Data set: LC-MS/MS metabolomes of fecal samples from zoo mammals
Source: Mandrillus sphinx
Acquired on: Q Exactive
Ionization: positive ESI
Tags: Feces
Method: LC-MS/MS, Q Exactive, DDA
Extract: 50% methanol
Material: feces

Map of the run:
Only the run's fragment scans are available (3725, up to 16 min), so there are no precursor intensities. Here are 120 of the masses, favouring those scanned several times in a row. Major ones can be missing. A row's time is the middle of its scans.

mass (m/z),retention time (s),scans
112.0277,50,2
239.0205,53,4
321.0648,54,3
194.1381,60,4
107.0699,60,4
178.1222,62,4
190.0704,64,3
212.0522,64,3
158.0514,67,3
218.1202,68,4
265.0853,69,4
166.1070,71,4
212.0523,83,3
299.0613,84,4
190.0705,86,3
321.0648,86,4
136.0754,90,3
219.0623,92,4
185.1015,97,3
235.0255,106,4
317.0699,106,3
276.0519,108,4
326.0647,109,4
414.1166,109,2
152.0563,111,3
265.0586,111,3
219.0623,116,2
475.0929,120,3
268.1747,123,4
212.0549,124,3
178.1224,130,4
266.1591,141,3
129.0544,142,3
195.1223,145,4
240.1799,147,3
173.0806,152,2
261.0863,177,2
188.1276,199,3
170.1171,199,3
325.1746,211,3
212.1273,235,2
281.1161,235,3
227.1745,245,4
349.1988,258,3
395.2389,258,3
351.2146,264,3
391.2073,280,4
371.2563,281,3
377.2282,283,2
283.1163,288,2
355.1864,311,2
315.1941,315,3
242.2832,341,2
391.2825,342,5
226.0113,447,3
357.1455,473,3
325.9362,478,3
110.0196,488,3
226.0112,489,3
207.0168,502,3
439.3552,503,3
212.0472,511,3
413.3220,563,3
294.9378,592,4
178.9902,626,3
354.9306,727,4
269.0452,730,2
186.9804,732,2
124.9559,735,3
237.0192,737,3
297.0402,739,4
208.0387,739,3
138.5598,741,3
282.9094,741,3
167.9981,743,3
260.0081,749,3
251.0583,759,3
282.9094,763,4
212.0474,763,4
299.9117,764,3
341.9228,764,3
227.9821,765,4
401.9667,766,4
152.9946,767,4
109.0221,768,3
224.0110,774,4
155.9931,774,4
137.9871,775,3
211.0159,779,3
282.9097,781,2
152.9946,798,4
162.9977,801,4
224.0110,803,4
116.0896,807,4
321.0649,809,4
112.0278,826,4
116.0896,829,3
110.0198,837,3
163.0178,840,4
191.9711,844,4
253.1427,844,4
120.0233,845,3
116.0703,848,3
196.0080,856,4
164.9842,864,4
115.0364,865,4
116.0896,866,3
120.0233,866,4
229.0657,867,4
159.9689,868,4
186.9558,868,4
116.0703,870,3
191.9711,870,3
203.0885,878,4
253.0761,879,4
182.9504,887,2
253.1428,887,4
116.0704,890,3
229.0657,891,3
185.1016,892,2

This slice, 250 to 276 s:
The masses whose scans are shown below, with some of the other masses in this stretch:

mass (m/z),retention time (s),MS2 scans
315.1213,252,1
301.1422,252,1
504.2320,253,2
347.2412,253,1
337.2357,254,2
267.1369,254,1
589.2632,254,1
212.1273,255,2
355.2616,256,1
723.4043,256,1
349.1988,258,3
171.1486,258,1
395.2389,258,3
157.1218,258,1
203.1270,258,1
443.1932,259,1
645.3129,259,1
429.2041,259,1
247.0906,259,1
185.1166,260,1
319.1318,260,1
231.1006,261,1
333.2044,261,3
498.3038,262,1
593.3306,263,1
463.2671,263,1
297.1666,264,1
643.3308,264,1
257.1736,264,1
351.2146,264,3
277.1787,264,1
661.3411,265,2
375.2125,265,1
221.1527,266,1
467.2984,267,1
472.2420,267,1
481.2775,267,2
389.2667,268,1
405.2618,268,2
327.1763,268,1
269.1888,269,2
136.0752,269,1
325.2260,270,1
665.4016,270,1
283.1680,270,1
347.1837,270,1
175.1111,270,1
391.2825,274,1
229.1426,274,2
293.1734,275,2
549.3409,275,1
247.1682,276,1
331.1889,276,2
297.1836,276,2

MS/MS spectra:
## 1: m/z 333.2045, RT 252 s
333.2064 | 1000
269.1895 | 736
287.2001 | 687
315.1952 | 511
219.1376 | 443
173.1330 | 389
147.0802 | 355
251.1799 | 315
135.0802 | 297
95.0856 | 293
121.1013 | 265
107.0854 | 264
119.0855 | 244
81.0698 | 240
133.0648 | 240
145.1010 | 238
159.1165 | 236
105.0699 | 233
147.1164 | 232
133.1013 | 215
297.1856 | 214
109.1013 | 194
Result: Ion formula C20H29O4+; adduct and structure open.
Peak assignments: 333.2064 C20H29O4+ precursor; 315.1952 C20H27O3+; 297.1856 C20H25O2+; 287.2001 C19H27O2+; 269.1895 C19H25O+; 251.1799 C19H23+; 219.1376 C14H19O2+; 173.1330 C13H17+; 159.1165 C12H15+; 147.1164 C11H15+; 147.0802 C10H11O+; 145.1010 C11H13+; 135.0802 C9H11O+; 133.1013 C10H13+; 133.0648 C9H9O+; 121.1013 C9H13+; 119.0855 C9H11+; 109.1013 C8H13+; 107.0854 C8H11+; 105.0699 C8H9+; 95.0856 C7H11+; 81.0698 C6H9+

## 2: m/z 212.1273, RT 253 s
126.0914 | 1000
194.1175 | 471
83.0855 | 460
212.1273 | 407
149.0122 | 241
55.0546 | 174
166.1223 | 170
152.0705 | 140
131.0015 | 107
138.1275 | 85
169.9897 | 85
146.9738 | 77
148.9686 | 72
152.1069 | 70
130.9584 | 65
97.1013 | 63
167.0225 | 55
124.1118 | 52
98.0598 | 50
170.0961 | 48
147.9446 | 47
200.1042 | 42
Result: Ion formula C11H18NO3+; adduct and structure open.
Peak assignments: 212.1273 C11H18NO3+ precursor; 194.1175 C11H16NO2+; 166.1223 C10H16NO+; 152.1069 C9H14NO+; 152.0705 C8H10NO2+; 138.1275 C9H16N+; 126.0914 C7H12NO+; 124.1118 C8H14N+; 98.0598 C5H8NO+; 97.1013 C7H13+; 83.0855 C6H11+; 55.0546 C4H7+

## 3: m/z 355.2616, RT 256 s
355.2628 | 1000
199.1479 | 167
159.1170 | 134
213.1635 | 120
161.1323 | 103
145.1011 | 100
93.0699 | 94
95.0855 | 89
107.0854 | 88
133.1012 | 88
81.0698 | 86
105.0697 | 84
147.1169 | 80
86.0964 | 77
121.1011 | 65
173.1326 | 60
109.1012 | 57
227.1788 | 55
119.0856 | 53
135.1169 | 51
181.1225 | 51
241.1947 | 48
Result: Low-mass fragments fit 173.1326 C13H17+, 161.1323 C12H17+, 159.1170 C12H15+, 147.1169 C11H15+, 145.1011 C11H13+, 135.1169 C10H15+, 133.1012 C10H13+, 121.1011 C9H13+, 119.0856 C9H11+, 109.1012 C8H13+, 107.0854 C8H11+, 105.0697 C8H9+, 95.0855 C7H11+, 93.0699 C7H9+, 86.0964 C5H12N+, 81.0698 C6H9+.

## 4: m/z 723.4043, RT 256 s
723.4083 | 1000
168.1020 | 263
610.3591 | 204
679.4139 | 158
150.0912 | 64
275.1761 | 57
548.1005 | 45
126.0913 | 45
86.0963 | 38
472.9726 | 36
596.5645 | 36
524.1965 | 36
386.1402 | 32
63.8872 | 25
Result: Low-mass fragments fit 150.0912 C9H12NO+, 126.0913 C7H12NO+, 86.0963 C5H12N+. Ranked ion formulas (unconfirmed): C37H59N2O12+, score 0.08.

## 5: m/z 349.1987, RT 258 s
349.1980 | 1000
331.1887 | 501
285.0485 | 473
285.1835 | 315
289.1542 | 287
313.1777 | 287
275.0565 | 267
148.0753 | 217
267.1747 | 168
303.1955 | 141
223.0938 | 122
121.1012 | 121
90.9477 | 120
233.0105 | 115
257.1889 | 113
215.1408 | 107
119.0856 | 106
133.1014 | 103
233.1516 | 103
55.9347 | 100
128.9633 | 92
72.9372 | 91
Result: Precursor loses H2O to 331.1887, 2 H2O to 313.1777, CH2O2 to 303.1955, CH2O2 + H2O to 285.1835. Low-mass fragments fit 133.1014 C10H13+, 121.1012 C9H13+, 119.0856 C9H11+.

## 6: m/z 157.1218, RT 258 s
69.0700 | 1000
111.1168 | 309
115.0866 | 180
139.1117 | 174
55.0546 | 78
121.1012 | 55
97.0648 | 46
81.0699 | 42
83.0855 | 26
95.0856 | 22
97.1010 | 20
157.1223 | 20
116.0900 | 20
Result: Ion formula C9H17O2+; adduct and structure open. Class: Lactones.
Peak assignments: 157.1223 C9H17O2+ precursor; 139.1117 C9H15O+; 121.1012 C9H13+; 111.1168 C8H15+; 97.0648 C6H9O+; 81.0699 C6H9+; 69.0700 C5H9+; 55.0546 C4H7+

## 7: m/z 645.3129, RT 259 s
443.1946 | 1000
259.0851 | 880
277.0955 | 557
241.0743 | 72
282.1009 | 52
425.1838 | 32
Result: Ranked ion formulas (unconfirmed): C35H46N2NaO8+, score 0.08.

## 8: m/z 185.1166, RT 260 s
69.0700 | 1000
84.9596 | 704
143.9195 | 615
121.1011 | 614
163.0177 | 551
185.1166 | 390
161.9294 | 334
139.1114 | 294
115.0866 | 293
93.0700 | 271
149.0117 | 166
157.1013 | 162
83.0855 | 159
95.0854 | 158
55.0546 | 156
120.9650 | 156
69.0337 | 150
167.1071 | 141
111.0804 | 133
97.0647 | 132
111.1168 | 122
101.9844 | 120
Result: Ion formula C10H17O3+; adduct and structure open.
Peak assignments: 185.1166 C10H17O3+ precursor; 167.1071 C10H15O2+; 139.1114 C9H15O+; 121.1011 C9H13+; 111.1168 C8H15+; 111.0804 C7H11O+; 97.0647 C6H9O+; 95.0854 C7H11+; 93.0700 C7H9+; 83.0855 C6H11+; 69.0700 C5H9+; 69.0337 C4H5O+; 55.0546 C4H7+

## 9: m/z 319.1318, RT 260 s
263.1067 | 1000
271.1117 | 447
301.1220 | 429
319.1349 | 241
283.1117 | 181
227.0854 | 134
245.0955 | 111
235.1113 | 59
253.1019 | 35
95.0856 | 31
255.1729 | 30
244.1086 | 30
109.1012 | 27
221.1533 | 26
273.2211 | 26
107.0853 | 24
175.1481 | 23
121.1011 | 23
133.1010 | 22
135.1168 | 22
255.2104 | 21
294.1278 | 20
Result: Ion formula C21H19O3+; adduct and structure open.
Peak assignments: 319.1349 C21H19O3+ precursor; 301.1220 C21H17O2+; 283.1117 C21H15O+; 271.1117 C20H15O+; 263.1067 C18H15O2+; 245.0955 C18H13O+; 235.1113 C17H15O+; 227.0854 C18H11+

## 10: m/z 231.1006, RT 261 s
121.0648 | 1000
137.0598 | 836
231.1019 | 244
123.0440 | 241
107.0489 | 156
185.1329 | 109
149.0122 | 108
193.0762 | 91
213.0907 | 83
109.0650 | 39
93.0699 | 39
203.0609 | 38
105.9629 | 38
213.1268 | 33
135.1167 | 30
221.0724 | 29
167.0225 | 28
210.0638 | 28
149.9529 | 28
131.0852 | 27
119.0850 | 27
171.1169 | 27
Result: Ion formula C14H15O3+; adduct and structure open. Class: Stilbenes.
Peak assignments: 231.1019 C14H15O3+ precursor; 213.0907 C14H13O2+; 137.0598 C8H9O2+; 123.0440 C7H7O2+; 121.0648 C8H9O+; 107.0489 C7H7O+

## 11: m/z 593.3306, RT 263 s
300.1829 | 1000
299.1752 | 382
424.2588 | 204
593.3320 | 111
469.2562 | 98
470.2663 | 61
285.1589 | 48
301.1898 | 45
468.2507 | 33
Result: Ion C33H45N4O6+, likely [M+H]+ of C33H44N4O6; structure open. Class: Tetrapyrroles and derivatives.
Peak assignments: 593.3320 C33H45N4O6+ precursor; 424.2588 C25H34N3O3+; 301.1898 C18H25N2O2+; 300.1829 C18H24N2O2+•; 299.1752 C18H23N2O2+; 285.1589 C17H21N2O2+
Possible structures for C33H44N4O6 [M+H]+ (probability): Urobilinogen, CCC1=C(C)C(Cc2[nH]c(Cc3[nH]c(CC4NC(=O)C(C)=C4CC)c(C)c3CCC(=O)O)c(CCC(=O)O)c2C)NC1=O (49%); CCC=C(C)C(Cc1[nH]c(C=C2N=C(CC3NC(=O)C(C)=C3CC)C(C)=C2CCC(=O)O)c(CCC(=O)O)c1C)NC=O (4%); not listed (47%)

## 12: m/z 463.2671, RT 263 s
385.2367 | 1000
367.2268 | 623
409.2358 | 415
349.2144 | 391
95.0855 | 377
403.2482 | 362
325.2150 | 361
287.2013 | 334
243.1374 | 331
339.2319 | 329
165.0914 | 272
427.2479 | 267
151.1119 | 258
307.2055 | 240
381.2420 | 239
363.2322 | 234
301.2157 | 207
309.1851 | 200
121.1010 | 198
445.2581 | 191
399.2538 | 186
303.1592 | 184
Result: Ion formula C26H39O7+; adduct and structure open.
Peak assignments: 445.2581 C26H37O6+; 427.2479 C26H35O5+; 409.2358 C26H33O4+; 403.2482 C24H35O5+; 399.2538 C25H35O4+; 385.2367 C24H33O4+; 381.2420 C25H33O3+; 367.2268 C24H31O3+; 363.2322 C25H31O2+; 339.2319 C23H31O2+; 325.2150 C22H29O2+; 303.1592 C18H23O4+; 301.2157 C20H29O2+; 287.2013 C19H27O2+; 243.1374 C16H19O2+; 165.0914 C10H13O2+; 151.1119 C10H15O+; 121.1010 C9H13+; 95.0855 C7H11+

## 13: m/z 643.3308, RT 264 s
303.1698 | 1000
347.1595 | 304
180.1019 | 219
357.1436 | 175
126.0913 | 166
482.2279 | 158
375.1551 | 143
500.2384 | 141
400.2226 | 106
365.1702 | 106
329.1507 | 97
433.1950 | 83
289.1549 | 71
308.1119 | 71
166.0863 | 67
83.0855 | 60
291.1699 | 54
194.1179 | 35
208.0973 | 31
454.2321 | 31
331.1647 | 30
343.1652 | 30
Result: Ion C33H47N4O9+, likely [M+H]+ of C33H46N4O9; structure open.
Peak assignments: 500.2384 C26H34N3O7+; 482.2279 C26H32N3O6+; 400.2226 C22H30N3O4+; 375.1551 C19H23N2O6+; 365.1702 C18H25N2O6+; 357.1436 C19H21N2O5+; 347.1595 C18H23N2O5+; 329.1507 C18H21N2O4+; 308.1119 C15H18NO6+; 303.1698 C17H23N2O3+; 291.1699 C16H23N2O3+; 289.1549 C16H21N2O3+; 180.1019 C10H14NO2+; 166.0863 C9H12NO2+; 126.0913 C7H12NO+; 83.0855 C6H11+

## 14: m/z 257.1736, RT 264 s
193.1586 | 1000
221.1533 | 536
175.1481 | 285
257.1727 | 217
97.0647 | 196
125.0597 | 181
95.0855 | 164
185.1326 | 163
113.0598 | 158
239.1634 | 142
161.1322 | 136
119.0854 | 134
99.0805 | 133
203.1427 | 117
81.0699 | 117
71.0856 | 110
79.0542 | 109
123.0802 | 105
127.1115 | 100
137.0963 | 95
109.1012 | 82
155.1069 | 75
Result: Ion C14H25O4+, likely [M+H]+ of C14H24O4; structure open.
Peak assignments: 257.1727 C14H25O4+ precursor; 239.1634 C14H23O3+; 221.1533 C14H21O2+; 203.1427 C14H19O+; 193.1586 C13H21O+; 185.1326 C14H17+; 175.1481 C13H19+; 161.1322 C12H17+; 155.1069 C9H15O2+; 137.0963 C9H13O+; 127.1115 C8H15O+; 125.0597 C7H9O2+; 123.0802 C8H11O+; 119.0854 C9H11+; 113.0598 C6H9O2+; 109.1012 C8H13+; 99.0805 C6H11O+; 97.0647 C6H9O+; 95.0855 C7H11+; 81.0699 C6H9+; 79.0542 C6H7+; 71.0856 C5H11+

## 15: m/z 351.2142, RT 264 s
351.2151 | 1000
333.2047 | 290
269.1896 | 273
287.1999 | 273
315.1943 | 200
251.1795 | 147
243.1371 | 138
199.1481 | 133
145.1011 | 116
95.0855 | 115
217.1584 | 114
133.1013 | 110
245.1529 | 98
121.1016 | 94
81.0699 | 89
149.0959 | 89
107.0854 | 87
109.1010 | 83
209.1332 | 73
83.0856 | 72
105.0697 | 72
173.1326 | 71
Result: Ion formula probably C20H31O5+.
Peak assignments: 351.2151 C20H31O5+ precursor; 333.2047 C20H29O4+; 315.1943 C20H27O3+; 287.1999 C19H27O2+; 269.1896 C19H25O+; 251.1795 C19H23+; 245.1529 C16H21O2+; 217.1584 C15H21O+; 199.1481 C15H19+; 173.1326 C13H17+; 149.0959 C10H13O+; 145.1011 C11H13+; 133.1013 C10H13+; 121.1016 C9H13+; 109.1010 C8H13+; 107.0854 C8H11+; 105.0697 C8H9+; 95.0855 C7H11+; 83.0856 C6H11+; 81.0699 C6H9+

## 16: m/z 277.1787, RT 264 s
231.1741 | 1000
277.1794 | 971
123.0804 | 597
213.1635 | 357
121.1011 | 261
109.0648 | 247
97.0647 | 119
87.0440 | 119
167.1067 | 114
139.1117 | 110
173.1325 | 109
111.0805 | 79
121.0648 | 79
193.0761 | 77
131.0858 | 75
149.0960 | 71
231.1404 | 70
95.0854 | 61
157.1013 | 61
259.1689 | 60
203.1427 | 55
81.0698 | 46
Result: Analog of 1,2-Dihydro-alpha-santonin (CC1=C2C3OC(=O)C(C)C3CCC2(C)CCC1=O); mass difference +28.0313, +C2H4. So [M+H]+ of C17H24O3. The formula is firmer than the structure.
Peak assignments: 277.1794 C17H25O3+ precursor; 259.1689 C17H23O2+; 231.1741 C16H23O+; 213.1635 C16H21+; 203.1427 C14H19O+; 173.1325 C13H17+; 157.1013 C12H13+; 149.0960 C10H13O+; 139.1117 C9H15O+; 131.0858 C10H11+; 123.0804 C8H11O+; 121.1011 C9H13+; 121.0648 C8H9O+; 111.0805 C7H11O+; 109.0648 C7H9O+; 97.0647 C6H9O+; 95.0854 C7H11+; 81.0698 C6H9+

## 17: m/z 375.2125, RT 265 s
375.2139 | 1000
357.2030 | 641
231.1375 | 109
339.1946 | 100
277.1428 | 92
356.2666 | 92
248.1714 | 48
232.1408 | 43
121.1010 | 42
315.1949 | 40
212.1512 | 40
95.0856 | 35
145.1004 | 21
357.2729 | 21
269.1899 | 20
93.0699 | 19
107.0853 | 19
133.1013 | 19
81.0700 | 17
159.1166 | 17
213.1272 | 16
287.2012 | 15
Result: Ion C20H32NaO5+, likely [M+Na]+ of C20H32O5; structure open.
Peak assignments: 375.2139 C20H32NaO5+ precursor; 357.2030 C20H30NaO4+; 315.1949 C20H27O3+; 277.1428 C16H21O4+; 231.1375 C15H19O2+; 121.1010 C9H13+; 95.0856 C7H11+
Possible structures for C20H32O5 [M+Na]+ (probability): PGI2, CCCCCC(O)C=CC1C(O)CC2OC(=CCCCC(=O)O)CC21 (21%); 15-keto Prostaglandin E1, CCCCCC(=O)C=CC1C(O)CC(=O)C1CCCCCCC(=O)O (21%); Prostaglandin H2, CCCCCC(O)C=CC1C2CC(OO2)C1CC=CCCCC(=O)O (4%); not listed (54%)

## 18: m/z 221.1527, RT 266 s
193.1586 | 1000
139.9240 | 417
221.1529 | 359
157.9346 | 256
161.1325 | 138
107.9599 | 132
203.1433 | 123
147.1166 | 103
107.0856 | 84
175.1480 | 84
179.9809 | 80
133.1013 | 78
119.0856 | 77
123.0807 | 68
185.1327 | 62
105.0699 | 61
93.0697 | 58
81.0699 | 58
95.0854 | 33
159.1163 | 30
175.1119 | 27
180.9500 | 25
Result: Ion formula C14H21O2+; adduct and structure open.
Peak assignments: 221.1529 C14H21O2+ precursor; 203.1433 C14H19O+; 193.1586 C13H21O+; 185.1327 C14H17+; 175.1480 C13H19+; 161.1325 C12H17+; 147.1166 C11H15+; 133.1013 C10H13+; 123.0807 C8H11O+; 119.0856 C9H11+; 107.0856 C8H11+; 105.0699 C8H9+; 93.0697 C7H9+; 81.0699 C6H9+

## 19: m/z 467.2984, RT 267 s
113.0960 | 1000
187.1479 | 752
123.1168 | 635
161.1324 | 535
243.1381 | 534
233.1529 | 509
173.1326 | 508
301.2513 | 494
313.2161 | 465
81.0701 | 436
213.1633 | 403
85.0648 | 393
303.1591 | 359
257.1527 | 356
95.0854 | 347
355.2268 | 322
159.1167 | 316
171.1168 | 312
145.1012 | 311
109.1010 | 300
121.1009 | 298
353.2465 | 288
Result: Ion formula C26H43O7+; adduct and structure open.
Peak assignments: 355.2268 C23H31O3+; 353.2465 C24H33O2+; 301.2513 C21H33O+; 243.1381 C16H19O2+; 233.1529 C15H21O2+; 213.1633 C16H21+; 187.1479 C14H19+; 173.1326 C13H17+; 171.1168 C13H15+; 161.1324 C12H17+; 159.1167 C12H15+; 145.1012 C11H13+; 123.1168 C9H15+; 121.1009 C9H13+; 113.0960 C7H13O+; 109.1010 C8H13+; 95.0854 C7H11+; 85.0648 C5H9O+; 81.0701 C6H9+

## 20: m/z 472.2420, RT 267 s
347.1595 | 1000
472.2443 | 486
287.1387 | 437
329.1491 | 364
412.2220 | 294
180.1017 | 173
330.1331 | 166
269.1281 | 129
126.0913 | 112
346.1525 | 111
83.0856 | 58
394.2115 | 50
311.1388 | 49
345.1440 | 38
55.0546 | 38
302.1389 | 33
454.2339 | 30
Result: Ion C25H34N3O6+, likely [M+H]+ of C25H33N3O6; structure open.
Peak assignments: 472.2443 C25H34N3O6+ precursor; 412.2220 C23H30N3O4+; 394.2115 C23H28N3O3+; 347.1595 C18H23N2O5+; 346.1525 C18H22N2O5+•; 330.1331 C18H20NO5+; 329.1491 C18H21N2O4+; 311.1388 C18H19N2O3+; 287.1387 C16H19N2O3+; 269.1281 C16H17N2O2+; 180.1017 C10H14NO2+; 126.0913 C7H12NO+; 83.0856 C6H11+

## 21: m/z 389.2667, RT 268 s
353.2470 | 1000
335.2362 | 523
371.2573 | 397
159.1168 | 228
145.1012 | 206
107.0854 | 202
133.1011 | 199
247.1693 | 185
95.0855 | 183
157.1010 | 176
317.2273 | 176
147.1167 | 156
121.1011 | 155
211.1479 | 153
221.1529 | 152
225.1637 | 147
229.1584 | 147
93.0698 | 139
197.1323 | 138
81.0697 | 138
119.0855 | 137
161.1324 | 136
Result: Ion formula C24H37O4+; adduct and structure open. Class: Steroids and steroid derivatives.
Peak assignments: 371.2573 C24H35O3+; 353.2470 C24H33O2+; 335.2362 C24H31O+; 317.2273 C24H29+; 247.1693 C16H23O2+; 229.1584 C16H21O+; 225.1637 C17H21+; 221.1529 C14H21O2+; 211.1479 C16H19+; 197.1323 C15H17+; 161.1324 C12H17+; 159.1168 C12H15+; 157.1010 C12H13+; 147.1167 C11H15+; 145.1012 C11H13+; 133.1011 C10H13+; 121.1011 C9H13+; 119.0855 C9H11+; 107.0854 C8H11+; 95.0855 C7H11+; 93.0698 C7H9+; 81.0697 C6H9+

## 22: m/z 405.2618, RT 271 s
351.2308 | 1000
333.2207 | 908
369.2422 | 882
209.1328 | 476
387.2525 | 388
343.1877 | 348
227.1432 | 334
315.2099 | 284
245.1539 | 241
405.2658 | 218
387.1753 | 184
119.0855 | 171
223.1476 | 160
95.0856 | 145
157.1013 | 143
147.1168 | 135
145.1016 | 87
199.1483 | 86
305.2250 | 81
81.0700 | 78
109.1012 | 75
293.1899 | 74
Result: Ion C24H37O5+, likely [M+H]+ of C24H36O5; structure open. Class: Steroids and steroid derivatives.
Peak assignments: 405.2658 C24H37O5+ precursor; 387.2525 C24H35O4+; 369.2422 C24H33O3+; 351.2308 C24H31O2+; 333.2207 C24H29O+; 315.2099 C24H27+; 293.1899 C21H25O+; 245.1539 C16H21O2+; 227.1432 C16H19O+; 209.1328 C16H17+; 199.1483 C15H19+; 157.1013 C12H13+; 147.1168 C11H15+; 145.1016 C11H13+; 119.0855 C9H11+; 109.1012 C8H13+; 95.0856 C7H11+; 81.0700 C6H9+
Possible structures for C24H36O5 [M+H]+ (probability): 12alpha-hydroxy-3,7-diketocholanic acid, CC(CCC(=O)O)C1CCC2C3C(=O)CC4CC(=O)CCC4(C)C3CC(O)C12C (15%); 3alpha,12alpha-Dihydroxy-6-oxo-5beta-chol-7-en-24-oic Acid, CC(CCC(=O)O)C1CCC2C3=CC(=O)C4CC(O)CCC4(C)C3CC(O)C21C (9%); 6,7-diketolithocholic acid, CC(CCC(=O)O)C1CCC2C3C(=O)C(=O)C4CC(O)CCC4(C)C3CCC12C (4%); 3alpha-Hydroxy-1,7-dioxo-5beta-cholan-24-oic Acid, CC(CCC(=O)O)C1CCC2C3C(=O)CC4CC(O)CC(=O)C4(C)C3CCC12C (4%); 2beta,3beta-Dihydroxy-6-oxo-5alpha-chol-7-en-24-oic acid, CC(CCC(=O)O)C1CCC2C3=CC(=O)C4CC(O)C(O)CC4(C)C3CCC21C (3%); not listed (65%)

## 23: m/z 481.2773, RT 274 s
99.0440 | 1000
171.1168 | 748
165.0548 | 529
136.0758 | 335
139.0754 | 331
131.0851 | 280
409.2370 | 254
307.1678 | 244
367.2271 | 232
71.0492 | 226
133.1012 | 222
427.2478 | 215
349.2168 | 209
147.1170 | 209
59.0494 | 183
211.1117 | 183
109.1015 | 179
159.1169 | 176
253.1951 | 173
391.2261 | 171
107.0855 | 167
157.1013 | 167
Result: Ion formula probably C26H41O8+.
Peak assignments: 427.2478 C26H35O5+; 409.2370 C26H33O4+; 391.2261 C26H31O3+; 367.2271 C24H31O3+; 349.2168 C24H29O2+; 253.1951 C19H25+; 211.1117 C15H15O+; 171.1168 C13H15+; 165.0548 C9H9O3+; 159.1169 C12H15+; 157.1013 C12H13+; 147.1170 C11H15+; 139.0754 C8H11O2+; 133.1012 C10H13+; 131.0851 C10H11+; 109.1015 C8H13+; 107.0855 C8H11+; 99.0440 C5H7O2+; 71.0492 C4H7O+; 59.0494 C3H7O+

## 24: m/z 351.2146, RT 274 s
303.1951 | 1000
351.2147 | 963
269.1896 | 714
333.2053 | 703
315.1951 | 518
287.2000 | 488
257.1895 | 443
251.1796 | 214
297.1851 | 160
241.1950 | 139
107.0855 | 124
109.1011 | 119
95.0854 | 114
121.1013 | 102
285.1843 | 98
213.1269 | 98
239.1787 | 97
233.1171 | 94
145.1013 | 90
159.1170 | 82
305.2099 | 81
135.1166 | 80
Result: Ion formula C20H31O5+; adduct and structure open. Class: Prenol lipids.
Peak assignments: 351.2147 C20H31O5+ precursor; 333.2053 C20H29O4+; 315.1951 C20H27O3+; 305.2099 C19H29O3+; 303.1951 C19H27O3+; 297.1851 C20H25O2+; 287.2000 C19H27O2+; 285.1843 C19H25O2+; 269.1896 C19H25O+; 257.1895 C18H25O+; 251.1796 C19H23+; 241.1950 C18H25+; 239.1787 C18H23+; 233.1171 C14H17O3+; 159.1170 C12H15+; 145.1013 C11H13+; 135.1166 C10H15+; 121.1013 C9H13+; 109.1011 C8H13+; 107.0855 C8H11+; 95.0854 C7H11+

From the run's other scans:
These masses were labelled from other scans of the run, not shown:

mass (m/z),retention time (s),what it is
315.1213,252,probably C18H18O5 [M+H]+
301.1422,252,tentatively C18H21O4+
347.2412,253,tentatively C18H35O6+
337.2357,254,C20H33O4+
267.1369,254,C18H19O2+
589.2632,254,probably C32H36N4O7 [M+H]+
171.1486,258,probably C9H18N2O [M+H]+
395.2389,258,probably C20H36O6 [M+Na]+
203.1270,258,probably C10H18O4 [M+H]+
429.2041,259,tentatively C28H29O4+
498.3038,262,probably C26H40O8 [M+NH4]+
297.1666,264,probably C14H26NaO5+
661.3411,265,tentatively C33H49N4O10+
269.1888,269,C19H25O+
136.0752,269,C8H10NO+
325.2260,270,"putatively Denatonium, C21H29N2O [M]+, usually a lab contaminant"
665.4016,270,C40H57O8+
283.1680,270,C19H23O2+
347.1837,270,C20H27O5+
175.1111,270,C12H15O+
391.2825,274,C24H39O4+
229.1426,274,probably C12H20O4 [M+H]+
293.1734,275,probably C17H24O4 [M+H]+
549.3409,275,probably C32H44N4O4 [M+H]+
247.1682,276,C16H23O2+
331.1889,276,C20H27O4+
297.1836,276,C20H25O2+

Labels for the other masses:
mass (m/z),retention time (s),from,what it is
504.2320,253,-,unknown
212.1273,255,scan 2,C11H18NO3+
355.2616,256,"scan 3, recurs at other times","unknown (perhaps background, or a peak's tail)"
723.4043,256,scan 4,unknown
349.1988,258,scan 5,unknown
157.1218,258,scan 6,C9H17O2+
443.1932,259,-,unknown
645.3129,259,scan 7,unknown
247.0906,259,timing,probably [M+2Na-H]+ of the molecule that gives 203.1270 (C10H18O4)
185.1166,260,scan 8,C10H17O3+
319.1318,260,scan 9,C21H19O3+
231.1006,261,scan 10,C14H15O3+
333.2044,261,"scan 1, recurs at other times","C20H29O4+ (perhaps background, or a peak's tail)"
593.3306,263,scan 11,probably C33H44N4O6 [M+H]+
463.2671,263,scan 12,C26H39O7+
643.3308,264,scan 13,probably C33H46N4O9 [M+H]+
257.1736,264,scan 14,probably C14H24O4 [M+H]+
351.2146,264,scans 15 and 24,tentatively C20H31O5+
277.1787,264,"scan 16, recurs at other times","probably C17H24O3 [M+H]+ (perhaps background, or a peak's tail)"
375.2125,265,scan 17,probably C20H32O5 [M+Na]+
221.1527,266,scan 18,C14H21O2+
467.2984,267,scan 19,C26H43O7+
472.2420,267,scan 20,probably C25H33N3O6 [M+H]+
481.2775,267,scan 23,tentatively C26H41O8+
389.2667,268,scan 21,C24H37O4+
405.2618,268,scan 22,probably C24H36O5 [M+H]+
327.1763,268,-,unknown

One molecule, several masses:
- At 258 s, 2 masses probably come from one molecule, C10H18O4: 203.1270 [M+H]+ and 247.0906 [M+2Na-H]+.